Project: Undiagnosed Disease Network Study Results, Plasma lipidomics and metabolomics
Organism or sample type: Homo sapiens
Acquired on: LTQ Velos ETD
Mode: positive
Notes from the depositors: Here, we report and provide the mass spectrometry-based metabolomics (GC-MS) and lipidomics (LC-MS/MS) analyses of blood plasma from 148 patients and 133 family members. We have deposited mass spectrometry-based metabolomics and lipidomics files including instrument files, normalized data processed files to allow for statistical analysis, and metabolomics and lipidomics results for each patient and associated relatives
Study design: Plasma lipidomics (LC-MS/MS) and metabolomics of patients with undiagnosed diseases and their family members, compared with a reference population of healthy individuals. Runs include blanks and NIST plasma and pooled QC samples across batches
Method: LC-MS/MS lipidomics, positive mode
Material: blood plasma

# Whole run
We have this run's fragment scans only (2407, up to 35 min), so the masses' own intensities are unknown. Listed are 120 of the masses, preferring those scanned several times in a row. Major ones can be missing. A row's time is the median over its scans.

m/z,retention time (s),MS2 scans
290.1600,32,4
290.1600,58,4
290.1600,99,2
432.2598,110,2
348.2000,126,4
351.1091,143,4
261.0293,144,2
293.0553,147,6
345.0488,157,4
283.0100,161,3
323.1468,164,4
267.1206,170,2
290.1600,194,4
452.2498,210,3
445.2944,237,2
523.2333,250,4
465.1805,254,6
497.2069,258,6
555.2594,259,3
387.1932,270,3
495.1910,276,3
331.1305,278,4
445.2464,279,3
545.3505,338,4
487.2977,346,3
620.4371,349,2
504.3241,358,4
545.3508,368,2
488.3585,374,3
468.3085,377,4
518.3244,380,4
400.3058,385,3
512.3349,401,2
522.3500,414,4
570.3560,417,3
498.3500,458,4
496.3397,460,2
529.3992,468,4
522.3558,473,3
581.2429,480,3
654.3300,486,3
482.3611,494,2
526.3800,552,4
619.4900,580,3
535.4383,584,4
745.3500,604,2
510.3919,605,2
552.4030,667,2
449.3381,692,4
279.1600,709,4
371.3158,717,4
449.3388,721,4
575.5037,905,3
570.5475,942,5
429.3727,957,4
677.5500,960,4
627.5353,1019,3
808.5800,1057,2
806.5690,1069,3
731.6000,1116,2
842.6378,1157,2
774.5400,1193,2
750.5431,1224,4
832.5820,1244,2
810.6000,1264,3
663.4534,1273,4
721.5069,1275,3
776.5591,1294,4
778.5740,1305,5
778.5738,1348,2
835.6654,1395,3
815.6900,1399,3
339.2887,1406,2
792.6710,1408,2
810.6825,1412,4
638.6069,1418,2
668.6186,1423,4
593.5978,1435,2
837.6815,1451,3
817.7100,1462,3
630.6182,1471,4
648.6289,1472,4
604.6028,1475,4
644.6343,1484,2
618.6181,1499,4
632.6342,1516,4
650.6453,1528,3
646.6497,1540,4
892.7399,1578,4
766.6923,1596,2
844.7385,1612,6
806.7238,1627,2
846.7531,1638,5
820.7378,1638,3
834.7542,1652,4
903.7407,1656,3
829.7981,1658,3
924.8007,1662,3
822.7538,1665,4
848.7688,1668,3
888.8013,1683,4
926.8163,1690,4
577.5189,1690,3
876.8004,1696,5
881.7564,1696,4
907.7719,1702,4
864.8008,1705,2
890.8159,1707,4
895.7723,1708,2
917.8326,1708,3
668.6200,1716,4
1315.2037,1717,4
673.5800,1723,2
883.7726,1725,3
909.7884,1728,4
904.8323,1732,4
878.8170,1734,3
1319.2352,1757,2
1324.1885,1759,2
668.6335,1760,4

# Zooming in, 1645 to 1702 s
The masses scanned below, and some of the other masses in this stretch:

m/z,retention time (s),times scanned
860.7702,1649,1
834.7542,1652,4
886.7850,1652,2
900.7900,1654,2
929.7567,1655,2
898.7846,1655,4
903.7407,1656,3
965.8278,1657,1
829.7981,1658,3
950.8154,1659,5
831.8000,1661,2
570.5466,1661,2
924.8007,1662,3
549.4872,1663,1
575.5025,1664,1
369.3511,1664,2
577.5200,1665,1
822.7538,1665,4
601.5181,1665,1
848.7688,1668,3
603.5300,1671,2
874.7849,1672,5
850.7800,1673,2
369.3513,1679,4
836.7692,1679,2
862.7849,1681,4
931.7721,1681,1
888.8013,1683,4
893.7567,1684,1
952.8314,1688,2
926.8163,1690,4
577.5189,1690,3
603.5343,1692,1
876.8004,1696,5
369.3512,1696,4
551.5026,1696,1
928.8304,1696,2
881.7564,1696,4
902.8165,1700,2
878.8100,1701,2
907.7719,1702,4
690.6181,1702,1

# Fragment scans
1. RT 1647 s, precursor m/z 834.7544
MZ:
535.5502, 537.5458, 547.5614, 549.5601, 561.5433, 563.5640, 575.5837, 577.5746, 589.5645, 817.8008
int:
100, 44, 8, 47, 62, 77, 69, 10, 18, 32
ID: Ion formula probably C52H100NO6+.

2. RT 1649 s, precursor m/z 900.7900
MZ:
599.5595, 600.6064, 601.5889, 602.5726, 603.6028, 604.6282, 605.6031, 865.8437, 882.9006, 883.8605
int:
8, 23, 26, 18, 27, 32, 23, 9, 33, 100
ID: Ion formula probably C57H104NO6+. The selected precursor is its M+2 isotope peak.

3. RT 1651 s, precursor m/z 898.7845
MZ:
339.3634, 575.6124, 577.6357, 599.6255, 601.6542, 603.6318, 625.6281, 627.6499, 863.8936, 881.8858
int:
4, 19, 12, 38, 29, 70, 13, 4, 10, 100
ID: Ion formula probably C57H104NO6+.

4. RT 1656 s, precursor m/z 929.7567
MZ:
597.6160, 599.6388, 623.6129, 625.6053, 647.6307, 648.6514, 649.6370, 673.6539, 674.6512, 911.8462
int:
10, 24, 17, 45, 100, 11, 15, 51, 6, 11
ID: Ion formula C59H102NaO6+; adduct and structure open. A better scan would help confirm this.

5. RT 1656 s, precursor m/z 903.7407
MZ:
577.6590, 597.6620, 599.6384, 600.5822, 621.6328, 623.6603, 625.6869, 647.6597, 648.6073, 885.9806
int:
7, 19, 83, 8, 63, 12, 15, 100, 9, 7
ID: Ion formula C57H100NaO6+; adduct and structure open. A better scan would help confirm this.

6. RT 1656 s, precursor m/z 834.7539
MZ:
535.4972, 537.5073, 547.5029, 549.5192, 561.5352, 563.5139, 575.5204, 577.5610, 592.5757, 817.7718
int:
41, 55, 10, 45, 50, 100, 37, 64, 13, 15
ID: Ion formula probably C52H100NO6+.

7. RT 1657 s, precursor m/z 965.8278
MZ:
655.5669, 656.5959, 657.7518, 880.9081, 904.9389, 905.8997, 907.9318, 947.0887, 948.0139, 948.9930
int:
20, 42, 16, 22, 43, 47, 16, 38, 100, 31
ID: Ion formula probably C61H109N2O6+. This ion alone may not settle the call.

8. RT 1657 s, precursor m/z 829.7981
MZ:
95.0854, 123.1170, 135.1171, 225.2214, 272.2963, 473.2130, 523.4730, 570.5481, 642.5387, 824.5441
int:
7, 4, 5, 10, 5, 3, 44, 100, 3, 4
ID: Small ions: 135.1171 C10H15+, 95.0854 C7H11+. Formula: undetermined. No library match.

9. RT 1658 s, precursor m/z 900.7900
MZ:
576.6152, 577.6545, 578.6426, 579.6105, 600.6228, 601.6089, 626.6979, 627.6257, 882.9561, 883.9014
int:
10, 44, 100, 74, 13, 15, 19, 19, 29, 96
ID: Ion formula probably C57H104NO6+. The selected precursor is its M+2 isotope peak.

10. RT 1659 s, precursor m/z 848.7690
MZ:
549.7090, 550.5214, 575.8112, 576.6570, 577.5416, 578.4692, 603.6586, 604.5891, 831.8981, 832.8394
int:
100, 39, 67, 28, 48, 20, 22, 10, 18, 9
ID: Ion formula probably C53H102NO6+.

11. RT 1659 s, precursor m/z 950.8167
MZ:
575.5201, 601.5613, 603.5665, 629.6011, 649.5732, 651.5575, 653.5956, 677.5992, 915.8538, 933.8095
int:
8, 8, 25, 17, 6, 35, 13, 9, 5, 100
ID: Ion formula C61H108NO6+; adduct and structure open. A better scan would help confirm this.

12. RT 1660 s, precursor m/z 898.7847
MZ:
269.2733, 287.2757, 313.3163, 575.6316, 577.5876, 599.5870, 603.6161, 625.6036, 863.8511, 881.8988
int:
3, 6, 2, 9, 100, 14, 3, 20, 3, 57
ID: Ion formula probably C57H104NO6+.

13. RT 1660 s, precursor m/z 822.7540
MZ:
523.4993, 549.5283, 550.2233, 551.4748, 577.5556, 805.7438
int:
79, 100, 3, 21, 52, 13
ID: Ion formula C51H100NO6+; adduct and structure open. A better scan would help confirm this.

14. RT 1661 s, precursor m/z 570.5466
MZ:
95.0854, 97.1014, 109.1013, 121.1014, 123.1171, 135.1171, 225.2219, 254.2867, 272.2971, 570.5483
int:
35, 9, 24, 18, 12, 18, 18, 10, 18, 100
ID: Ion formula probably C35H72NO4+. A better scan would help confirm this. Estimated probability 0.61.
Peak assignments: 95.0854 = C7H11+; 97.1014 = C7H13+; 109.1013 = C8H13+; 121.1014 = C9H13+; 123.1171 = C9H15+; 135.1171 = C10H15+; 225.2219 = C15H29O+; 570.5483 = precursor

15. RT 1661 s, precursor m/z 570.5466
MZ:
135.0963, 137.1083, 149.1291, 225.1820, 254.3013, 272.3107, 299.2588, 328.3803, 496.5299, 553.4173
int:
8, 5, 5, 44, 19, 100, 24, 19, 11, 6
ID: Ion formula probably C35H72NO4+. A better scan would help confirm this.

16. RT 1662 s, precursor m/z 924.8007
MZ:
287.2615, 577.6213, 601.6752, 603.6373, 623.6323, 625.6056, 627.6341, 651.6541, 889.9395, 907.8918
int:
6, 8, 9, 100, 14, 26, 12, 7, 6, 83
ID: Ion formula probably C59H106NO6+.

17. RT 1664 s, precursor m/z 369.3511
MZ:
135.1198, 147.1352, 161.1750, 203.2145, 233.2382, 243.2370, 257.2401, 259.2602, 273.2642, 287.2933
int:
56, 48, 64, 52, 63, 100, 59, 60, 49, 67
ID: Ion formula probably C27H45+. A better scan would help confirm this. Much of the strong signal is not assigned to this ion.

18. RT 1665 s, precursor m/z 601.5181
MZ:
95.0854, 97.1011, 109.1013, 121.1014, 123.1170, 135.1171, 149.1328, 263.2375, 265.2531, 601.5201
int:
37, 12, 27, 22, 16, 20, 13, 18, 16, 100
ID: Ion formula probably C39H69O4+. Estimated probability 0.85.
Peak assignments: 95.0854 = C7H11+; 97.1011 = C7H13+; 109.1013 = C8H13+; 121.1014 = C9H13+; 123.1170 = C9H15+; 135.1171 = C10H15+; 149.1328 = C11H17+; 263.2375 = C18H31O+; 265.2531 = C18H33O+; 601.5201 = precursor

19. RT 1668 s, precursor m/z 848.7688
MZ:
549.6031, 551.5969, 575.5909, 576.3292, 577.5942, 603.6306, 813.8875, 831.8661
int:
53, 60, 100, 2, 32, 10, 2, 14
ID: Ion formula probably C53H102NO6+. A better scan would help confirm this.

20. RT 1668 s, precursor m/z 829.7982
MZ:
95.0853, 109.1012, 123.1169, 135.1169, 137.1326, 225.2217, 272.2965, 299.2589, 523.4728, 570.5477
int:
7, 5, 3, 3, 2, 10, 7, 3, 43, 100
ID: Small ions: 109.1012 C8H13+, 95.0853 C7H11+. Formula: undetermined. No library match.

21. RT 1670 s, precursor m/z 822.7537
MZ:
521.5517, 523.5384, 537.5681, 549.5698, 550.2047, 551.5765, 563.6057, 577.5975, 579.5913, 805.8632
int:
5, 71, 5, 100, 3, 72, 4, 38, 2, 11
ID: Ion formula C51H100NO6+; adduct and structure open. A better scan would help confirm this.

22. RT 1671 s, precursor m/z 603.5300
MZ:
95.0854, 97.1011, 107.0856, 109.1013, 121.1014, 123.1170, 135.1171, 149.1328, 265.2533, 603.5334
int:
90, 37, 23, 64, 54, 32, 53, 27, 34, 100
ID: Formula candidates: C34H71N2O6+, score 0.69. Assuming C34H71N2O6+: fragments: 265.2533 C18H33O+, 149.1328 C11H17+, 135.1171 C10H15+, 123.1170 C9H15+, 121.1014 C9H13+, 109.1013 C8H13+, 107.0856 C8H11+, 97.1011 C7H13+, 95.0854 C7H11+. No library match.

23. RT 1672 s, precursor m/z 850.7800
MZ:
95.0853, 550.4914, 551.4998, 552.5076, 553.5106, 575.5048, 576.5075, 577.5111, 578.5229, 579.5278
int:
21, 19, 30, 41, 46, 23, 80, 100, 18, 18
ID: Ion formula probably C53H102NO6+. The selected precursor is its M+2 isotope peak.

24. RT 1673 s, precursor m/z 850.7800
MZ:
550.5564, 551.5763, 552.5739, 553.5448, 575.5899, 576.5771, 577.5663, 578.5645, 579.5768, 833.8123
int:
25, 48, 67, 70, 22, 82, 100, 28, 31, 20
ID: Ion formula probably C53H102NO6+. The selected precursor is its M+2 isotope peak.

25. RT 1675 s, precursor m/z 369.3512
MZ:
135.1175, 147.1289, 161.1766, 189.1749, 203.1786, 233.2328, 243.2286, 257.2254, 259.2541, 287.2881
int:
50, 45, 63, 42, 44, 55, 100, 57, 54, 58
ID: Ion formula probably C27H45+. A better scan would help confirm this. Much of the strong signal is not assigned to this ion.

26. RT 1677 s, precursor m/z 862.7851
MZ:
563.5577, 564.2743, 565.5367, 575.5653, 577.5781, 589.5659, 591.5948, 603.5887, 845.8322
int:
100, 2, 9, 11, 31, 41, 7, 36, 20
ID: Ion formula C54H104NO6+; adduct and structure open. A better scan would help confirm this.

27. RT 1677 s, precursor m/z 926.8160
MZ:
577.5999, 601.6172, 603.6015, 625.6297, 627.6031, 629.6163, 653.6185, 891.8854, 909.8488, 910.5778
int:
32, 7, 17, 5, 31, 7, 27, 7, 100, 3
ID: Ion formula probably C59H108NO6+.

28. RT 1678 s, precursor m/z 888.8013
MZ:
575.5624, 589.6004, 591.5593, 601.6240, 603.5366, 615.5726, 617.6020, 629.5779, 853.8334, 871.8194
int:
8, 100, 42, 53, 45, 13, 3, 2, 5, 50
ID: Ion formula C56H106NO6+; adduct and structure open. A better scan would help confirm this.

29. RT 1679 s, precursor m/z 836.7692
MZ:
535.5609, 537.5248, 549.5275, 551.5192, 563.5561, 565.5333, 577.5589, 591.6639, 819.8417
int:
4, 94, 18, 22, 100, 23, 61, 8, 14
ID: Ion formula probably C52H102NO6+. Estimated probability 0.64.
Peak assignments: 537.5248 = C35H69O3+; 549.5275 = C36H69O3+; 577.5589 = C38H73O3+

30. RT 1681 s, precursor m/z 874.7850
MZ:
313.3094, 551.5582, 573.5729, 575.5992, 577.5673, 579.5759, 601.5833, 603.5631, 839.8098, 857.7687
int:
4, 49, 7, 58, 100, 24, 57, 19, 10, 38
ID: Ion formula probably C55H104NO6+.

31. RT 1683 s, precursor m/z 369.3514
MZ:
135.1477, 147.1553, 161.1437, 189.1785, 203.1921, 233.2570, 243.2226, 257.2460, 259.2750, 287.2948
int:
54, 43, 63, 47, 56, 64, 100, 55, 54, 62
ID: Ion formula C27H45+; adduct and structure open. A better scan would help confirm this. Much of the strong signal is not assigned to this ion.

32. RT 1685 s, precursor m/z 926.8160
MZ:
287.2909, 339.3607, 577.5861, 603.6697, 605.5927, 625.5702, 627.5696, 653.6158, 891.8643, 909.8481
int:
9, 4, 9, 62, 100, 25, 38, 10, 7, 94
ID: Ion formula C59H108NO6+; adduct and structure open. Estimated probability 0.93. Likely class: Glycerolipids. A better scan would help confirm this.
Peak assignments: 339.3607 = C23H47O+; 605.5927 = C43H75N+•; 627.5696 = C42H75O3+

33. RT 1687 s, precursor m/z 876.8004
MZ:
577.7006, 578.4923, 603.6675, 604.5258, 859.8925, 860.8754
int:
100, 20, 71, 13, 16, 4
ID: Ion formula C55H106NO6+; adduct and structure open. A better scan would help confirm this. Much of the strong signal is not assigned to this ion.

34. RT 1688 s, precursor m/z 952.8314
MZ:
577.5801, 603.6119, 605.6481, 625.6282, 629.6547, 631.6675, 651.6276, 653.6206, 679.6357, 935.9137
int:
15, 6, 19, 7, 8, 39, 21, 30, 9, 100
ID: Ion formula probably C61H110NO6+. A better scan would help confirm this.

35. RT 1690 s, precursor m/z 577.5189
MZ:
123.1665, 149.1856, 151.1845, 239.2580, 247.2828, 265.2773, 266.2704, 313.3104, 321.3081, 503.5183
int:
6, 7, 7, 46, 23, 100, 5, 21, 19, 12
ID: Ion formula C37H69O4+; adduct and structure open. A better scan would help confirm this.

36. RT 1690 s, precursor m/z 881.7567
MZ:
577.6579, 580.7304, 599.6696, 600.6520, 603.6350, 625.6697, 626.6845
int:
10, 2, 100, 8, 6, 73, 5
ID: Ion formula probably C55H102NaO6+. This ion alone may not settle the call.

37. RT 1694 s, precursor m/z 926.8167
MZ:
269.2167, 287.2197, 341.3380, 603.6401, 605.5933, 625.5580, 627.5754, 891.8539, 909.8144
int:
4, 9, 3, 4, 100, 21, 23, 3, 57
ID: Ion formula probably C59H108NO6+. A better scan would help confirm this.

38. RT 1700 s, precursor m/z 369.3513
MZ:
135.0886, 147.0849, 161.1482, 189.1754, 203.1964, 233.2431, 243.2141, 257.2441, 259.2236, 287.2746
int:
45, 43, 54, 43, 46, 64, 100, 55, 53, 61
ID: Ion formula probably C27H45+. A better scan would help confirm this. Much of the strong signal is not assigned to this ion.

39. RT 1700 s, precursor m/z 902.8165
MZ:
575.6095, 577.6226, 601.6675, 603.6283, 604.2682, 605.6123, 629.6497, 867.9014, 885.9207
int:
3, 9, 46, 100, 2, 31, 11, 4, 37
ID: Ion formula probably C57H108NO6+.

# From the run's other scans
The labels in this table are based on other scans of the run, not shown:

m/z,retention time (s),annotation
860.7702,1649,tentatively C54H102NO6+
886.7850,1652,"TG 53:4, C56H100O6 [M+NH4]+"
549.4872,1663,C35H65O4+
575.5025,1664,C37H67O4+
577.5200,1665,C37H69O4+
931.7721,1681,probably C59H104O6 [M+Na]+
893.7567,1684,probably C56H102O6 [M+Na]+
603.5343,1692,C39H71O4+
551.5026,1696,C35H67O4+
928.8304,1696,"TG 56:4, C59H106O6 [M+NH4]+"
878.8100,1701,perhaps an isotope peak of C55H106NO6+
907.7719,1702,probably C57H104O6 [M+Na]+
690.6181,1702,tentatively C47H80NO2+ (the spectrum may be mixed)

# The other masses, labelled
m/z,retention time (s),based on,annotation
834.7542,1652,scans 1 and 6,tentatively C52H100NO6+
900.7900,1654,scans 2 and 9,perhaps an isotope peak of C57H104NO6+
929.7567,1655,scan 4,probably C59H102NaO6+
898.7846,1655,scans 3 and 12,tentatively C57H104NO6+
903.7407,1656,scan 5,probably C57H100NaO6+
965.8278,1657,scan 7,tentatively C61H109N2O6+
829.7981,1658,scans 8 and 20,no label
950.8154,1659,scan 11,probably C61H108NO6+
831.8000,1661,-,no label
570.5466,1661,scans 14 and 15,tentatively C35H72NO4+
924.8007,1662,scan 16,tentatively C59H106NO6+
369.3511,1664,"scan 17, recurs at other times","tentatively C27H45+ (the spectrum may be mixed) (perhaps background, or a peak's tail)"
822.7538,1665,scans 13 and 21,probably C51H100NO6+
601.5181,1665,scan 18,tentatively C39H69O4+
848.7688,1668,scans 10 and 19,tentatively C53H102NO6+
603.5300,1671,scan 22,no label
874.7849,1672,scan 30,tentatively C55H104NO6+
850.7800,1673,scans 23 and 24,perhaps an isotope peak of C53H102NO6+
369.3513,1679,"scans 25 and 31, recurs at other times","tentatively C27H45+ (the spectrum may be mixed) (perhaps background, or a peak's tail)"
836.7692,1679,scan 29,tentatively C52H102NO6+
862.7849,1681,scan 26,probably C54H104NO6+
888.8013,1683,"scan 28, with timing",probably [M+NH4]+ of the molecule that gives 893.7567 (C56H102O6)
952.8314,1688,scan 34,tentatively C61H110NO6+
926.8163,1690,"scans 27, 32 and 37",tentatively C59H108NO6+
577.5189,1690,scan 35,probably C37H69O4+
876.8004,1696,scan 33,probably C55H106NO6+ (the spectrum may be mixed)
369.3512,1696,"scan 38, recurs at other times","tentatively C27H45+ (the spectrum may be mixed) (perhaps background, or a peak's tail)"
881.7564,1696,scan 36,tentatively C55H102NaO6+
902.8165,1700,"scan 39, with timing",probably [M+NH4]+ of the molecule that gives 907.7719 (C57H104O6)

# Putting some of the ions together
- At 1684 s, 2 masses probably come from one molecule, C56H102O6: 893.7567 [M+Na]+ and 888.8013 [M+NH4]+.
- At 1702 s, 2 masses probably come from one molecule, C57H104O6: 907.7719 [M+Na]+ and 902.8165 [M+NH4]+.